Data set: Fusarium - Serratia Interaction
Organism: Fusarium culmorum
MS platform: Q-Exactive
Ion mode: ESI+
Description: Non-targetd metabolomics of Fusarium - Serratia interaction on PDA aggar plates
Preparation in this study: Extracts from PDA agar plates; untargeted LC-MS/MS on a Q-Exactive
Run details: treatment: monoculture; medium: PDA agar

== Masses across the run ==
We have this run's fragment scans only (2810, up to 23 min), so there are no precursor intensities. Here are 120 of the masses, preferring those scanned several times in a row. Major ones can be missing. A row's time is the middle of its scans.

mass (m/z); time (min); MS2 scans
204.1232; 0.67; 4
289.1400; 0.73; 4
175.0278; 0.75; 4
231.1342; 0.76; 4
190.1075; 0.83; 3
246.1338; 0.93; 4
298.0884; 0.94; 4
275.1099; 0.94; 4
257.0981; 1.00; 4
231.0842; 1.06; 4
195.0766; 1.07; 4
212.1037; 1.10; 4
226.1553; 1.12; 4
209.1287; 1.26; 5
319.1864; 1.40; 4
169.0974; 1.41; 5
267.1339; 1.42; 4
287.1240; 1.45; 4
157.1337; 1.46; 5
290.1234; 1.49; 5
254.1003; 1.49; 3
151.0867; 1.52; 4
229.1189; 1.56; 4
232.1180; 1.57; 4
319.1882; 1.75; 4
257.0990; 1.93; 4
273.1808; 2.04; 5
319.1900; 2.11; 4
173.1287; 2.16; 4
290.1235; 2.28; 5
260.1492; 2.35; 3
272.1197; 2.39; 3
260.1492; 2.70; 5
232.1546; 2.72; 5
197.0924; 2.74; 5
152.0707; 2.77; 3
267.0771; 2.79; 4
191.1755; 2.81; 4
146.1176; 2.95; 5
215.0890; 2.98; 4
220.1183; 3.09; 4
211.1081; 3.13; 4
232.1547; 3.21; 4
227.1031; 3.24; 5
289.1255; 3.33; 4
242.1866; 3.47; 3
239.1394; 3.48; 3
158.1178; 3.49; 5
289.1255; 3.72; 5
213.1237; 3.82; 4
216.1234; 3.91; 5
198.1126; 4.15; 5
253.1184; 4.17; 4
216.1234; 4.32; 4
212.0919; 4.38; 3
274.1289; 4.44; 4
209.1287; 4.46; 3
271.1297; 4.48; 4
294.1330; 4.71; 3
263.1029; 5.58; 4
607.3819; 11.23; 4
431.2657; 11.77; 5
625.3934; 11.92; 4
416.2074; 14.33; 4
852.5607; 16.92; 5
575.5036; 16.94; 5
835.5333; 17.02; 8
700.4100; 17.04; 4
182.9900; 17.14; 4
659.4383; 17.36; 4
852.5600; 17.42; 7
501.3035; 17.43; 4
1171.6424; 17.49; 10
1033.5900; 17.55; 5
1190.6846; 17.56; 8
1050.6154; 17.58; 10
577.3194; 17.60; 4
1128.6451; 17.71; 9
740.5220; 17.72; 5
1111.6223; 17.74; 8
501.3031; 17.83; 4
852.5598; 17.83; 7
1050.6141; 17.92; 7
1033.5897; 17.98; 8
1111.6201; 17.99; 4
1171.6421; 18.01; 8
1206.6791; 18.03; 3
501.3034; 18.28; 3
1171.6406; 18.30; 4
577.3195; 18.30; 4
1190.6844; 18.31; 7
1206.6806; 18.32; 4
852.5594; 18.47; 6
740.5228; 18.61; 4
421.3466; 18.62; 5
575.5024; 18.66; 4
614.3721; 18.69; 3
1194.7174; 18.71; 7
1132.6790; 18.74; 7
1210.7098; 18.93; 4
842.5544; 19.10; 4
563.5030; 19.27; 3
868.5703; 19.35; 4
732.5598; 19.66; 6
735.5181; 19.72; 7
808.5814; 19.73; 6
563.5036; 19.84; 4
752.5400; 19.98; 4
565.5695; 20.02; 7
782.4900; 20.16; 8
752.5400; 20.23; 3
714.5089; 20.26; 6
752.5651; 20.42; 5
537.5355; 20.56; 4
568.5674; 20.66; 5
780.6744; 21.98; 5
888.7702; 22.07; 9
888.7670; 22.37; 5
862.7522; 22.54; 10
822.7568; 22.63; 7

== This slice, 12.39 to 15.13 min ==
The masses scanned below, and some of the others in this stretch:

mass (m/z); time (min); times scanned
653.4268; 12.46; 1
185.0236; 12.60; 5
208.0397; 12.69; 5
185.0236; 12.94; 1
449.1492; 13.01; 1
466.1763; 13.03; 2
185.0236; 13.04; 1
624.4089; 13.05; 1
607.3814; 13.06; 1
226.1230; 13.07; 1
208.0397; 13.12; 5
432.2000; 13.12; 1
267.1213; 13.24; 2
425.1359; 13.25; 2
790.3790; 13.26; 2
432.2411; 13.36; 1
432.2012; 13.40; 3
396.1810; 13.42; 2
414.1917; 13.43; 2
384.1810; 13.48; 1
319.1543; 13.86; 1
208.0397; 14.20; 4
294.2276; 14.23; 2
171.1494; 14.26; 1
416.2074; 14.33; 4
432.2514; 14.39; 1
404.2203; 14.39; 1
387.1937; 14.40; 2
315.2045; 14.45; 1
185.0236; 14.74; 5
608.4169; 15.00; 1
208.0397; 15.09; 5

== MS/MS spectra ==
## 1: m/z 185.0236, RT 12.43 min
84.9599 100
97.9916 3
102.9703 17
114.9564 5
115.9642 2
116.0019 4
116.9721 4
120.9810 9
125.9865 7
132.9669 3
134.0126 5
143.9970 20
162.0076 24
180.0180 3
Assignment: Probably not a sample metabolite as such: calcium adduct ion, CaC5H9N2O3+.

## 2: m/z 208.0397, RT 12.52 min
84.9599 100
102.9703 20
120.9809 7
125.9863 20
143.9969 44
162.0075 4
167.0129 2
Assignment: Probably not a sample metabolite as such: calcium adduct ion, CaC7H10N3O2+.

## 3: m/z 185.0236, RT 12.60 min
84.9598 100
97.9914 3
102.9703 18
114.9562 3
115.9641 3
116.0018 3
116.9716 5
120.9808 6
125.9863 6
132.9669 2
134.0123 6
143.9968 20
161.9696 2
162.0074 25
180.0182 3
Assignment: Probably not a sample metabolite as such: calcium adduct ion, CaC5H9N2O3+.

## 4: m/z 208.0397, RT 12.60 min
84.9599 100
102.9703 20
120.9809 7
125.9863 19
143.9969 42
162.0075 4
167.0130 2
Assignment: Probably not a sample metabolite as such: calcium adduct ion, CaC7H10N3O2+.

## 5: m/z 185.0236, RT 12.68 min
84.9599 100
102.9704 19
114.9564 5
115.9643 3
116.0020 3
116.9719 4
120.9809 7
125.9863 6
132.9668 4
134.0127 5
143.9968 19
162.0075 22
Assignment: Probably not a sample metabolite as such: calcium adduct ion, CaC5H9N2O3+.

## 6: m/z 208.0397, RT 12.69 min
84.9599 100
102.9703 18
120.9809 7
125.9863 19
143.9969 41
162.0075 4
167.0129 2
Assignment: Probably not a sample metabolite as such: calcium adduct ion, CaC7H10N3O2+.

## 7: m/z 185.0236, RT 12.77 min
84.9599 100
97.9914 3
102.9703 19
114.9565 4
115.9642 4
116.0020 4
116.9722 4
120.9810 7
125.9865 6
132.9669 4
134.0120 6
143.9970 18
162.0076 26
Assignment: Probably not a sample metabolite as such: calcium adduct ion, CaC5H9N2O3+.

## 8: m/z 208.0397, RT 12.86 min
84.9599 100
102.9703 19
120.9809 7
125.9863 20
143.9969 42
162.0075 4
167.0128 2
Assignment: Probably not a sample metabolite as such: calcium adduct ion, CaC7H10N3O2+.

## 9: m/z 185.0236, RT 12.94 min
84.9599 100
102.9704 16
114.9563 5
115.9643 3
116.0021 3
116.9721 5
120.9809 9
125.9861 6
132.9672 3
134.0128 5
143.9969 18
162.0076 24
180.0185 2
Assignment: Probably not a sample metabolite as such: calcium adduct ion, CaC5H9N2O3+.

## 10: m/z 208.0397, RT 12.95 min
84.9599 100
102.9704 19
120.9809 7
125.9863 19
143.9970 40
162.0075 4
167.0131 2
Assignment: Probably not a sample metabolite as such: calcium adduct ion, CaC7H10N3O2+.

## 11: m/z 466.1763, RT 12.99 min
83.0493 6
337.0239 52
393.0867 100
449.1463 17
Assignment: Best ion formula, uncertain: C19H34NO8P2+. Another ion of the same compound would help confirm this.
Peaks: 83.0493 C5H7O+; 337.0239 C11H15O8P2+; 393.0867 C15H23O8P2+ (loss of C4H11N)

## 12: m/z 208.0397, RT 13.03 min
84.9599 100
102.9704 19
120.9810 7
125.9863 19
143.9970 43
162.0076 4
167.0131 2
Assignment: Probably not a sample metabolite as such: calcium adduct ion, CaC7H10N3O2+.

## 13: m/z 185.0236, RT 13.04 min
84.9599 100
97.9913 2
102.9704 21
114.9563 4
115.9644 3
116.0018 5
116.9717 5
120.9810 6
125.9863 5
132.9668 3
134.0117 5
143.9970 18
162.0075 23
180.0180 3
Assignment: Probably not a sample metabolite as such: calcium adduct ion, CaC5H9N2O3+.

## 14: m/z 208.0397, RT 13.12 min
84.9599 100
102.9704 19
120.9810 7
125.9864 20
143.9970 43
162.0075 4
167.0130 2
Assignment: Probably not a sample metabolite as such: calcium adduct ion, CaC7H10N3O2+.

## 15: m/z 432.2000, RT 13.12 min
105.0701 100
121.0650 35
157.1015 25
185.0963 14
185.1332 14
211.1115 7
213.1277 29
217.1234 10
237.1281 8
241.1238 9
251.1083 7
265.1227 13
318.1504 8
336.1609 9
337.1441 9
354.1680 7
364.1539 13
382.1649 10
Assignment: Low-mass fragments fit 157.1015 C12H13+, 121.0650 C8H9O+, 105.0701 C8H9+.

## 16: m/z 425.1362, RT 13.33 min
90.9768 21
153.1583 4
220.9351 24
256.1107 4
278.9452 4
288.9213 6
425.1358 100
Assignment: Best ion formula, uncertain: C22H26KO6+. Another ion of the same compound would help confirm this.

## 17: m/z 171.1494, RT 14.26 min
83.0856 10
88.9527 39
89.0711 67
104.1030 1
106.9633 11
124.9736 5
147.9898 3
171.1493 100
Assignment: Likely formula C9H18N2O ([M+H]+, ion C9H19N2O+).
Peaks: 83.0856 C6H11+ (loss of C3H8N2O); 89.0711 C3H9N2O+ (loss of C6H10); 171.1493 precursor

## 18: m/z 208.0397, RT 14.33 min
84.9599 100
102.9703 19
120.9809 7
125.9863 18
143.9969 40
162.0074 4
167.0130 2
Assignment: Probably not a sample metabolite as such: calcium adduct ion, CaC7H10N3O2+.

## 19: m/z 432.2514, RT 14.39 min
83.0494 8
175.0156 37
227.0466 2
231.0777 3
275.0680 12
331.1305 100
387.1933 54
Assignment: Candidate ion formulas, none certain: C21H39NO6P+ 0.55. The first would be C21H38NO6P as [M+H]+. Assuming C21H39NO6P+: fragment formulas: 387.1933 C19H32O6P+, 331.1305 C15H24O6P+, 275.0680 C11H16O6P+, 175.0156 C6H8O4P+, 83.0494 C5H7O+. Neutral losses: C2H7N to 387.1933.

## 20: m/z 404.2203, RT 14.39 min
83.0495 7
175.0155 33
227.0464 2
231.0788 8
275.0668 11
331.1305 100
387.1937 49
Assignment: Reads as metal adduct ion.

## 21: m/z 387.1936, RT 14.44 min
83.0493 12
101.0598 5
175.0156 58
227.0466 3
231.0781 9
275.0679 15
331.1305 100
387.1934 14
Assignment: Candidate ion formulas, none certain: C19H32O6P+ 0.55; C24H28NaO3+ 0.09. Assuming C19H32O6P+: assigned ions: 331.1305 C15H24O6P+, 275.0679 C11H16O6P+, 231.0781 C10H16O4P+, 175.0156 C6H8O4P+, 101.0598 C5H9O2+, 83.0493 C5H7O+. Neutral losses: C4H8 to 331.1305.

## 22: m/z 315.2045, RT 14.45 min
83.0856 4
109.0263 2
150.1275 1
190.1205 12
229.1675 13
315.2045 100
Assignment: Likely formula C17H28N2O2 ([M+Na]+, ion C17H28N2NaO2+).
Candidates for C17H28N2O2 [M+Na]+, with the chance of each: N-cyclohexyl-N-(cyclohexylcarbamoyl)-2-methylprop-2-enamide, C=C(C)C(=O)N(C(=O)NC1CCCCC1)C1CCCCC1 0.14; (N,N'-dicyclohexylcarbamimidoyl) 2-methylprop-2-enoate, C=C(C)C(=O)OC(=NC1CCCCC1)NC1CCCCC1 0.09; other 0.77
Peaks: 83.0856 C6H11+; 109.0263 C4H6NaO2+; 150.1275 C10H16N+; 190.1205 C10H17NNaO+; 229.1675 C13H22N2Na+ (loss of C4H6O2); 315.2045 precursor

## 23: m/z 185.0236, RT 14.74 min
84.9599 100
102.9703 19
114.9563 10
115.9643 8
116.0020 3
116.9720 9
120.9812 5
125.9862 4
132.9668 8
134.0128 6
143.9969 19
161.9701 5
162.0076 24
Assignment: Probably not a sample metabolite as such: calcium adduct ion, CaC5H9N2O3+.

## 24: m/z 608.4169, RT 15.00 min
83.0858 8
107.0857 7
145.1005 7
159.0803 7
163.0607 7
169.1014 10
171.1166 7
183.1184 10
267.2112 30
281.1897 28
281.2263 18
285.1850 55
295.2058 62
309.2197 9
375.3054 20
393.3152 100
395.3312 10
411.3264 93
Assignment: Best ion formula, uncertain: C34H58NO8+.
Peaks: 83.0858 C6H11+; 107.0857 C8H11+; 145.1005 C11H13+; 159.0803 C11H11O+; 163.0607 C6H11O5+; 169.1014 C13H13+; 171.1166 C13H15+; 267.2112 C20H27+; 281.1897 C20H25O+; 281.2263 C21H29+; 285.1850 C19H25O2+; 295.2058 C21H27O+; 395.3312 C28H43O+; 411.3264 C28H43O2+

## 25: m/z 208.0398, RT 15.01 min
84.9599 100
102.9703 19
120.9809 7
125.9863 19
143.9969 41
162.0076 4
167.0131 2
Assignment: Probably not a sample metabolite as such: calcium adduct ion, CaC7H10N3O2+.

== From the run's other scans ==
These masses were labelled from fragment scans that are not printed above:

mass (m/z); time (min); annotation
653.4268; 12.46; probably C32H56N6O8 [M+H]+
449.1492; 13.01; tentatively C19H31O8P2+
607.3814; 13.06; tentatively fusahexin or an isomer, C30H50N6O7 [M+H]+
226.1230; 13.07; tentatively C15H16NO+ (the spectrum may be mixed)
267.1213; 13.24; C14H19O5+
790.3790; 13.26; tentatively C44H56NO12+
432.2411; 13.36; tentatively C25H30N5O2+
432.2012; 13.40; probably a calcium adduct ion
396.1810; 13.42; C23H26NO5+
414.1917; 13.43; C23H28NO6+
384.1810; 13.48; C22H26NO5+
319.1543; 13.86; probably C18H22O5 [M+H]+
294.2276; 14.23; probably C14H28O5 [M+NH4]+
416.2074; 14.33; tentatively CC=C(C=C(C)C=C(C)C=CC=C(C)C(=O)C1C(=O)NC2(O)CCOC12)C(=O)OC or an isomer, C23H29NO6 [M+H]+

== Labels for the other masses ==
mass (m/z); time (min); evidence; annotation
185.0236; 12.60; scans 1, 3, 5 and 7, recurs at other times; probably a calcium adduct ion (perhaps background, or a peak's tail)
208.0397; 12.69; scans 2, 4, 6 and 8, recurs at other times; probably a calcium adduct ion (perhaps background, or a peak's tail)
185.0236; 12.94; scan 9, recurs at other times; probably a calcium adduct ion (perhaps background, or a peak's tail)
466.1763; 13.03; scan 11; tentatively C19H34NO8P2+
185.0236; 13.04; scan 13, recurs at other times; probably a calcium adduct ion (perhaps background, or a peak's tail)
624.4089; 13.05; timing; probably [M+NH4]+ of the molecule that gives 607.3814 (tentatively fusahexin or an isomer)
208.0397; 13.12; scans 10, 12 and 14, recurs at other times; probably a calcium adduct ion (perhaps background, or a peak's tail)
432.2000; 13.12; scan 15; unknown
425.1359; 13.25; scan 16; tentatively C22H26KO6+
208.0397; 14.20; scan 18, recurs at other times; probably a calcium adduct ion (perhaps background, or a peak's tail)
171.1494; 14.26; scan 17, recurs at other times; probably C9H18N2O [M+H]+ (perhaps background, or a peak's tail)
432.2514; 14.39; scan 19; unknown
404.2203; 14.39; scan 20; probably a metal adduct ion
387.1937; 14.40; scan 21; unknown
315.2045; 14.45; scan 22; probably C17H28N2O2 [M+Na]+
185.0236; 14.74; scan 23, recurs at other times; probably a calcium adduct ion (perhaps background, or a peak's tail)
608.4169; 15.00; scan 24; tentatively C34H58NO8+
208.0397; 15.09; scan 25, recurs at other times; probably a calcium adduct ion (perhaps background, or a peak's tail)

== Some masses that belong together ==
- At 13.06 min, 2 masses probably come from one molecule, tentatively fusahexin or an isomer (C30H50N6O7): 607.3814 [M+H]+ and 624.4089 [M+NH4]+.